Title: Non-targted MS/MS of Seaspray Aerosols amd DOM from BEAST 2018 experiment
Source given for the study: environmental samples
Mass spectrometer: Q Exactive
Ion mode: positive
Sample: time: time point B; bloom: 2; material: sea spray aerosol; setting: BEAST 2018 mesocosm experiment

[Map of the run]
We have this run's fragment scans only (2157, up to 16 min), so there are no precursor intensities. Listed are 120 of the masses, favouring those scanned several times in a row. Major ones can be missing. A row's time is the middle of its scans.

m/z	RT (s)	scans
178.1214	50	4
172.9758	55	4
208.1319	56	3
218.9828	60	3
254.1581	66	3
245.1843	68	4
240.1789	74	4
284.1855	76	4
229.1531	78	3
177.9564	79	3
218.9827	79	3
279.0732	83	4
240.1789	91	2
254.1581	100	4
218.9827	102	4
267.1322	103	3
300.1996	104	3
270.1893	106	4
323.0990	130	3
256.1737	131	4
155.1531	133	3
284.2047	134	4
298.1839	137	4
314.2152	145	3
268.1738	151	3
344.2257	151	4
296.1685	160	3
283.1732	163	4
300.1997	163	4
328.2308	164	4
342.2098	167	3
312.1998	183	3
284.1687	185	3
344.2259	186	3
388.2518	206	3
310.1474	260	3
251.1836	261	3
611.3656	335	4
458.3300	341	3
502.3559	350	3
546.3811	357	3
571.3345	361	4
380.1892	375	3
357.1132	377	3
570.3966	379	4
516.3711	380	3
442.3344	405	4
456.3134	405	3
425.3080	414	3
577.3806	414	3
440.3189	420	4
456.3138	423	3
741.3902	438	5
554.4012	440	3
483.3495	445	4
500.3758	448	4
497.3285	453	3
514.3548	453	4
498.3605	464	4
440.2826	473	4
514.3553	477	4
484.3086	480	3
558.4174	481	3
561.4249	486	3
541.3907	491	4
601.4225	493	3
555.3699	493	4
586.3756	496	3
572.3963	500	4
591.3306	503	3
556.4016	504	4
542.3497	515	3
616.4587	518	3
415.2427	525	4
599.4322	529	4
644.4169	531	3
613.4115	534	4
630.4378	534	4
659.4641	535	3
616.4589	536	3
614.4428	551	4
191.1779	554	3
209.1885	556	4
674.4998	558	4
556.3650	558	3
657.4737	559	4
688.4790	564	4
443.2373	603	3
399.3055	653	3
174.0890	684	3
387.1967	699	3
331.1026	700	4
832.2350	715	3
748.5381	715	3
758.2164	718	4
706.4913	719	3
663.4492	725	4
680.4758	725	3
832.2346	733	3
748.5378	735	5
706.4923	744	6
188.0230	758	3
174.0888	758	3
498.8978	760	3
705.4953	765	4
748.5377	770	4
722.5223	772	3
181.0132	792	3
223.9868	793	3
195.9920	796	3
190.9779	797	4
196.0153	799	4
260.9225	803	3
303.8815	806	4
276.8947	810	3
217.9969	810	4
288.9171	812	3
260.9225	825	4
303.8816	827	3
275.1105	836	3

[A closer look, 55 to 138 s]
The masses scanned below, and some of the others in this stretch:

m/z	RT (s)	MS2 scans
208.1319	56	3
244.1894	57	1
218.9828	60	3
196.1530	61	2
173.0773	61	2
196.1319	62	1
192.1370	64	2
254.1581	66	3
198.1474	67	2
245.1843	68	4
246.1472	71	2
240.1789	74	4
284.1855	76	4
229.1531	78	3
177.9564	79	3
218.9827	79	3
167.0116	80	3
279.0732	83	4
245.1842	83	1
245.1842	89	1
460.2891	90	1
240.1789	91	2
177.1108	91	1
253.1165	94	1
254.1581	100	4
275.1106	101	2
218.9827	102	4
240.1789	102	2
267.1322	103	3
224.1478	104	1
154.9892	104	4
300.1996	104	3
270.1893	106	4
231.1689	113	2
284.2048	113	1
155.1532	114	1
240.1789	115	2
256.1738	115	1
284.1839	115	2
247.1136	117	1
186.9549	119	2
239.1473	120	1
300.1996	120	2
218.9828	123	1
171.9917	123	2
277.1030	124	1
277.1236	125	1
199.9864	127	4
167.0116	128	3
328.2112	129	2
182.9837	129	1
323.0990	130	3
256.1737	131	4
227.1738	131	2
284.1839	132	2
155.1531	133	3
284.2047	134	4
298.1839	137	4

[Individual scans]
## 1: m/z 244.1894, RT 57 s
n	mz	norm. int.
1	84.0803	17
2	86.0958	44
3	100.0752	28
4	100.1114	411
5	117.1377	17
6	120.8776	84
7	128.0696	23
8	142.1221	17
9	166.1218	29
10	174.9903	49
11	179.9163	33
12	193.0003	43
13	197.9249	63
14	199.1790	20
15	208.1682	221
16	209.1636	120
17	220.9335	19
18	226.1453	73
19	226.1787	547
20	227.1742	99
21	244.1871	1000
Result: Mass differences fit H2O to 226.1787, 2 H2O to 208.1682. Formula candidates: C13H26NO3+ 0.90. Top candidate: [M+H]+ of C13H25NO3. If C13H26NO3+: peaks explained: 226.1787 C13H24NO2+, 208.1682 C13H22NO+, 166.1218 C10H16NO+, 128.0696 C6H10NO2+, 100.1114 C6H14N+, 100.0752 C5H10NO+, 86.0958 C5H12N+.

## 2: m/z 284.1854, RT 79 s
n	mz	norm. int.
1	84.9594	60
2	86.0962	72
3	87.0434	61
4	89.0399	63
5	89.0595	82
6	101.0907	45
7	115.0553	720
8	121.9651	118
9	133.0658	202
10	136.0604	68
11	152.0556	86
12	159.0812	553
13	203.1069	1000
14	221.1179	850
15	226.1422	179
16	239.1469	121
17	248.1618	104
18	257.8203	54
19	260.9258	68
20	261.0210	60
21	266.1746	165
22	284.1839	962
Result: Mass differences fit H2O to 266.1746. Small ions: 136.0604 C5H6N5+, 89.0595 C4H9O2+, 87.0434 C4H7O2+, 86.0962 C5H12N+.

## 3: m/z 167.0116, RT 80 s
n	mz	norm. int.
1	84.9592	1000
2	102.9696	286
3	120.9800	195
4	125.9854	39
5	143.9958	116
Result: Likely inorganic or metal-containing ion. Estimated probability 0.80.

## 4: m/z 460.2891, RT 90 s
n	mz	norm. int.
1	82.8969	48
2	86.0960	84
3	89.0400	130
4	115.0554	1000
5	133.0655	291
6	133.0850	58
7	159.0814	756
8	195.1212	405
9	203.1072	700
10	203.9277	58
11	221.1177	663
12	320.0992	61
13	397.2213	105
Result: Small ions: 133.0850 C6H13O3+, 86.0960 C5H12N+.

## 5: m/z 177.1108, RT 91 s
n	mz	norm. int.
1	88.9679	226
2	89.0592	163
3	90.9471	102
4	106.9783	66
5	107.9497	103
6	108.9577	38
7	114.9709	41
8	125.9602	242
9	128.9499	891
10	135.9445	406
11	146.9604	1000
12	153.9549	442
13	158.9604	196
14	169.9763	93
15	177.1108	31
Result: Likely inorganic or metal-containing ion. Estimated probability 0.80.

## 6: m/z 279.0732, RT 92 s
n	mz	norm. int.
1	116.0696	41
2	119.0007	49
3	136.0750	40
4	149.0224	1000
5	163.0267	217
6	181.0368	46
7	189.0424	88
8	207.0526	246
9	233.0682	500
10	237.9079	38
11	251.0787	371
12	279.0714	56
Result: Probably not a sample metabolite as such: calcium adduct ion, CaC9H19O7+. Estimated probability 0.51.

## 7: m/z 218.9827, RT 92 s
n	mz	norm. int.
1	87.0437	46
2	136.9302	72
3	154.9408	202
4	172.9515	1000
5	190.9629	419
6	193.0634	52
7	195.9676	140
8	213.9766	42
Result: Likely inorganic or metal-containing ion. Estimated probability 0.80.

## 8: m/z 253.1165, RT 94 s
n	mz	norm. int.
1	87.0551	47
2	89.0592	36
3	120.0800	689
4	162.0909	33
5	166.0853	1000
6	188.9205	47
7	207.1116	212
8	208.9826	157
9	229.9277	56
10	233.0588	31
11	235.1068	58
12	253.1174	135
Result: Likely Ser-phe, NC(CO)C(=O)NC(Cc1ccccc1)C(=O)O or a close isomer (C12H16N2O4, [M+H]+). Estimated probability 0.89. Class: Carboxylic acids and derivatives.
Peaks:
- 87.0551 C3H7N2O+
- 120.0800 C8H10N+
- 166.0853 C9H12NO2+ (C3H5NO2 lost)
- 207.1116 C11H15N2O2+ (CH2O2 lost)
- 235.1068 C12H15N2O3+ (H2O lost)
- 253.1174 precursor

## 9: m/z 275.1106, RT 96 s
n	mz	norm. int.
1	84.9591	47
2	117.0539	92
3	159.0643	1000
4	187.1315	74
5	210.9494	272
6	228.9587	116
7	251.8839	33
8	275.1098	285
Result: Ion formula probably C12H19O7+. Estimated probability 0.56.
Structure candidates for C12H18O7 [M+H]+, most likely first:
- 2,3-diacetyloxypropyl 4-oxopentanoate, CC(=O)CCC(=O)OCC(COC(C)=O)OC(C)=O (0.15)
- CC(=O)CCC(=O)OC(COC(C)=O)COC(C)=O (in silico) (0.07)
- not listed (0.78)
Peaks:
- 117.0539 C5H9O3+
- 159.0643 C7H11O4+
- 187.1315 C10H19O3+ (C2O4 lost)
- 275.1098 precursor

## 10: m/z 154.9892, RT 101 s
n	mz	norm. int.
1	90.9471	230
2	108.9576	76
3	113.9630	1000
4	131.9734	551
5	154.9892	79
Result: Probably not a sample metabolite as such: iron adduct ion, FeC4H7N2O+. Estimated probability 0.92.

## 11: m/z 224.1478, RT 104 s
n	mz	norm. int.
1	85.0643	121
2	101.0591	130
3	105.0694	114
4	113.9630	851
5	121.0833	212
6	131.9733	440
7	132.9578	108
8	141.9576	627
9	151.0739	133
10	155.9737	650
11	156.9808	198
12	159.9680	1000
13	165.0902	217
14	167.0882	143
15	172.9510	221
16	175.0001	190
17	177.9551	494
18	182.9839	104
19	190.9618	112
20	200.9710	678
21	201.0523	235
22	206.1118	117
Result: Small ions: 105.0694 C8H9+.

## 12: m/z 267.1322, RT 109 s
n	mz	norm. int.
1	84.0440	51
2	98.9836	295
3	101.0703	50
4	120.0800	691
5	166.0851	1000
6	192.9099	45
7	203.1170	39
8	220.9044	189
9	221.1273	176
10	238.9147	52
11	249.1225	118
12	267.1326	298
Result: Likely H-Thr-Phe-OH, CC(O)C(N)C(=O)NC(Cc1ccccc1)C(=O)O or a close isomer (C13H18N2O4, [M+H]+). Estimated probability 0.83. Class: Carboxylic acids and derivatives.
Peaks:
- 84.0440 C4H6NO+
- 101.0703 C4H9N2O+
- 120.0800 C8H10N+
- 166.0851 C9H12NO2+
- 221.1273 C12H17N2O2+ (CH2O2 lost)
- 249.1225 C13H17N2O3+ (H2O lost)
- 267.1326 precursor

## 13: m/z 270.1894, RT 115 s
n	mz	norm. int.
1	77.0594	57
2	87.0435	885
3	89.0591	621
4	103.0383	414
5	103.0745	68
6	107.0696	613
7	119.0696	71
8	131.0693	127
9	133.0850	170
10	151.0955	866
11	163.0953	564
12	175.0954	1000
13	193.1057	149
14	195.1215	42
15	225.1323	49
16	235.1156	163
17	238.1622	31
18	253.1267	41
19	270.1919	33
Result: Likely formula C11H24O6 ([M+NH4]+, ion C11H28NO6+). Estimated probability 0.73.
Peaks:
- 77.0594 C3H9O2+
- 87.0435 C4H7O2+
- 89.0591 C4H9O2+
- 103.0383 C4H7O3+
- 103.0745 C5H11O2+
- 107.0696 C4H11O3+
- 119.0696 C5H11O3+
- 131.0693 C6H11O3+
- 133.0850 C6H13O3+
- 151.0955 C6H15O4+
- 175.0954 C8H15O4+
- 193.1057 C8H17O5+
- 195.1215 C8H19O5+ (C3H9NO lost)
- 225.1323 C9H21O6+ (C2H7N lost)
- 270.1919 precursor

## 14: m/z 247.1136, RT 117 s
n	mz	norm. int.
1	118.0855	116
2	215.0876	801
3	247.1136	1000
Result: Ion formula probably C9H20NaO6+. Estimated probability 0.67.
Peaks:
- 215.0876 C8H16NaO5+ (CH4O lost)
- 247.1136 precursor

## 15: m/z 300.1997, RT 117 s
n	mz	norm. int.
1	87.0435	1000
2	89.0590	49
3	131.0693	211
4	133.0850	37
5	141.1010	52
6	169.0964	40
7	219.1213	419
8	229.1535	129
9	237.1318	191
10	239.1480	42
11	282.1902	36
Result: Tentatively Hexaethylene glycol, OCCOCCOCCOCCOCCOCCO (C12H26O7, [M+NH4]+). Estimated probability 0.59.
Structure candidates for C12H26O7 [M+NH4]+, most likely first:
- Hexaethylene glycol, OCCOCCOCCOCCOCCOCCO (0.59)
- not listed (0.41)
Peaks:
- 87.0435 C4H7O2+
- 89.0590 C4H9O2+
- 131.0693 C6H11O3+
- 219.1213 C10H19O5+
- 237.1318 C10H21O6+
- 239.1480 C10H23O6+ (C2H7NO lost)

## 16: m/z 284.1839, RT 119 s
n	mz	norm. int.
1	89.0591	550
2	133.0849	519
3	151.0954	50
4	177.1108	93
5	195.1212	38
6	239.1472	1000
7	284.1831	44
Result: Ion formula probably C15H26NO4+. This scan alone may not settle the call. Estimated probability 0.90.
Peaks:
- 151.0954 C6H15O4+
- 284.1831 precursor

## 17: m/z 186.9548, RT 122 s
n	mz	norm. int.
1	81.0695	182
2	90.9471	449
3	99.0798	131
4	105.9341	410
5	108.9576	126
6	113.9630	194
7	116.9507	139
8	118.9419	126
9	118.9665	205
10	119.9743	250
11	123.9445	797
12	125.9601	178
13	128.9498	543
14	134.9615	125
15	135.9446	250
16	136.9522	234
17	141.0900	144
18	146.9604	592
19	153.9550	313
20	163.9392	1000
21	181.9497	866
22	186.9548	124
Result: Likely inorganic or metal-containing ion. Estimated probability 0.80.

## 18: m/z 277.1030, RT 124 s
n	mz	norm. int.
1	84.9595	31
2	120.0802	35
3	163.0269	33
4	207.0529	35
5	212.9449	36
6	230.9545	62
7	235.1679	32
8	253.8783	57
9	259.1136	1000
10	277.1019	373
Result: Ion formula probably C10H22KO6+. This ion alone may not settle the call.

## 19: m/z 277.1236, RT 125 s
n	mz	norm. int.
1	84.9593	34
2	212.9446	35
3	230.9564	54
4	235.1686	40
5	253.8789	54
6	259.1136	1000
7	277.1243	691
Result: Mass differences fit H2O to 259.1136. Formula candidates: C16H21O2S+ 0.10.

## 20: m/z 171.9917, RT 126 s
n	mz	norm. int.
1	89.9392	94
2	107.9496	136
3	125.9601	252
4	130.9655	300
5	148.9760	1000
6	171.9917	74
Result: Likely inorganic or metal-containing ion. Estimated probability 0.80.

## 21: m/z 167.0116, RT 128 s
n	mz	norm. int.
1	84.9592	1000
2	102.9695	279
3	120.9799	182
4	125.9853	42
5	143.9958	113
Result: Likely inorganic or metal-containing ion. Estimated probability 0.80.

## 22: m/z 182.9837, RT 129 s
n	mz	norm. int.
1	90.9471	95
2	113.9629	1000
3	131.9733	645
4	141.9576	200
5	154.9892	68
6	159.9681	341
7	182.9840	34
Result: Probably not a sample metabolite as such: iron adduct ion, FeC5H7N2O2+. This scan alone may not settle the call. Estimated probability 0.89.

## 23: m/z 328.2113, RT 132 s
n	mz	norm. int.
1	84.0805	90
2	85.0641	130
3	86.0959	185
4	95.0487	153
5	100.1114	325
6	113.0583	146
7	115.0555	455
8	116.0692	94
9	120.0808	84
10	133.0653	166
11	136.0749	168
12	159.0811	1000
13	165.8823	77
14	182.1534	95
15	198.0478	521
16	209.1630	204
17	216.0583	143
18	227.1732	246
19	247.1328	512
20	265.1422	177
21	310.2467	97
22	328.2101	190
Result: Small ions: 136.0749 C8H10NO+, 100.1114 C6H14N+, 95.0487 C6H7O+, 86.0959 C5H12N+, 85.0641 C5H9O+, 84.0805 C5H10N+. Commonly read as 136.0749 (tyrosine immonium), 86.0959 (leucine or isoleucine immonium), though other structures fit.

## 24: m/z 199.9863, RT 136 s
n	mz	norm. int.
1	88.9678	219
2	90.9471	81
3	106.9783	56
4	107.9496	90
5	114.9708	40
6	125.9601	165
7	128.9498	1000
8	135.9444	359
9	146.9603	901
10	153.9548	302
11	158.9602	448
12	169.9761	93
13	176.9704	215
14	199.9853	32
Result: Likely inorganic or metal-containing ion. Estimated probability 0.80.

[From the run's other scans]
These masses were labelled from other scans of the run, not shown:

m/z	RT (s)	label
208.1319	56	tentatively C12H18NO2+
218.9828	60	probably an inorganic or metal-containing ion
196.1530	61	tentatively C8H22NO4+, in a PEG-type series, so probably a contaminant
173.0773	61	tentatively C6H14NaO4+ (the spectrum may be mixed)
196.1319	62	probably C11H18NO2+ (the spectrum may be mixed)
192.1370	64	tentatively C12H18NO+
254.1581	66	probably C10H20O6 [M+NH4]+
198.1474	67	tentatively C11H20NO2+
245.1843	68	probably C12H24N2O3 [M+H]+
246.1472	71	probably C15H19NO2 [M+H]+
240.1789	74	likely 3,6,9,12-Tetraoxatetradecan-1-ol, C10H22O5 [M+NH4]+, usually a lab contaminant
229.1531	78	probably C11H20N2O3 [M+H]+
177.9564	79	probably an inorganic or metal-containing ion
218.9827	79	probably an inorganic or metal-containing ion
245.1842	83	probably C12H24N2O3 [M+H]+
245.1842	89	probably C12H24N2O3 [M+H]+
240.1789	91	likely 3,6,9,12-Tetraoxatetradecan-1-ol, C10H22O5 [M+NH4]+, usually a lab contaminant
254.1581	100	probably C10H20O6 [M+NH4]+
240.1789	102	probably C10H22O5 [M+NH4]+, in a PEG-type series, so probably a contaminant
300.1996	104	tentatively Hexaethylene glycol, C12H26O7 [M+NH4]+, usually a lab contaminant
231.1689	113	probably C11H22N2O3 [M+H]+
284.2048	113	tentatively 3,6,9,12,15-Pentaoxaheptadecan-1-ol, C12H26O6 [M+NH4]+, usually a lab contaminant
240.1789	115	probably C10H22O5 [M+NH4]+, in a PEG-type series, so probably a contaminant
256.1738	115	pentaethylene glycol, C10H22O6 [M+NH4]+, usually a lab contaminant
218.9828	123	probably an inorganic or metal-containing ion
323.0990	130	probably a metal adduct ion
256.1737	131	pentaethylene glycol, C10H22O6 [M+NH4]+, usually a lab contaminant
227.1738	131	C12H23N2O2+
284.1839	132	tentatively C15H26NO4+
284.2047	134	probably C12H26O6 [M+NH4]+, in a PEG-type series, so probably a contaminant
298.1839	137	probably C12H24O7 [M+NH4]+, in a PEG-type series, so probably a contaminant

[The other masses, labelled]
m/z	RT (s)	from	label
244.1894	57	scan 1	not assigned
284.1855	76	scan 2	not assigned
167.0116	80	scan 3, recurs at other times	probably an inorganic or metal-containing ion (perhaps background, or a peak's tail)
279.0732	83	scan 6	probably a calcium adduct ion
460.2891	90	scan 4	not assigned
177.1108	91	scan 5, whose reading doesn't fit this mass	not assigned
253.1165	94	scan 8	likely Ser-phe or an isomer, C12H16N2O4 [M+H]+
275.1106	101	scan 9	tentatively C12H19O7+
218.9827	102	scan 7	probably an inorganic or metal-containing ion
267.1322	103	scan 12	likely H-Thr-Phe-OH or an isomer, C13H18N2O4 [M+H]+
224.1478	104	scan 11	not assigned
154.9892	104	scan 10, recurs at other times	probably an iron adduct ion (perhaps background, or a peak's tail)
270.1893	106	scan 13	probably C11H24O6 [M+NH4]+
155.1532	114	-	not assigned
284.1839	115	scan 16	tentatively C15H26NO4+
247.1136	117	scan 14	tentatively C9H20NaO6+
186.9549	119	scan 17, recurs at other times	probably an inorganic or metal-containing ion (perhaps background, or a peak's tail)
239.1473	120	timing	probably [M+H]+ of the molecule that gives 256.1738 (pentaethylene glycol), usually a lab contaminant
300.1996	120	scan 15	tentatively Hexaethylene glycol, C12H26O7 [M+NH4]+, usually a lab contaminant
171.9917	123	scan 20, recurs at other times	probably an inorganic or metal-containing ion (perhaps background, or a peak's tail)
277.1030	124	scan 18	tentatively C10H22KO6+
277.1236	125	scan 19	not assigned
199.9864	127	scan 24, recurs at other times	probably an inorganic or metal-containing ion (perhaps background, or a peak's tail)
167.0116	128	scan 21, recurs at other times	probably an inorganic or metal-containing ion (perhaps background, or a peak's tail)
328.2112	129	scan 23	not assigned
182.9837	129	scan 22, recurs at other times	probably an iron adduct ion (perhaps background, or a peak's tail)
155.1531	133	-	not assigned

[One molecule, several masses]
- At 115 s, 2 masses probably come from one molecule, pentaethylene glycol (C10H22O6), usually a lab contaminant: 256.1738 [M+NH4]+ and 239.1473 [M+H]+.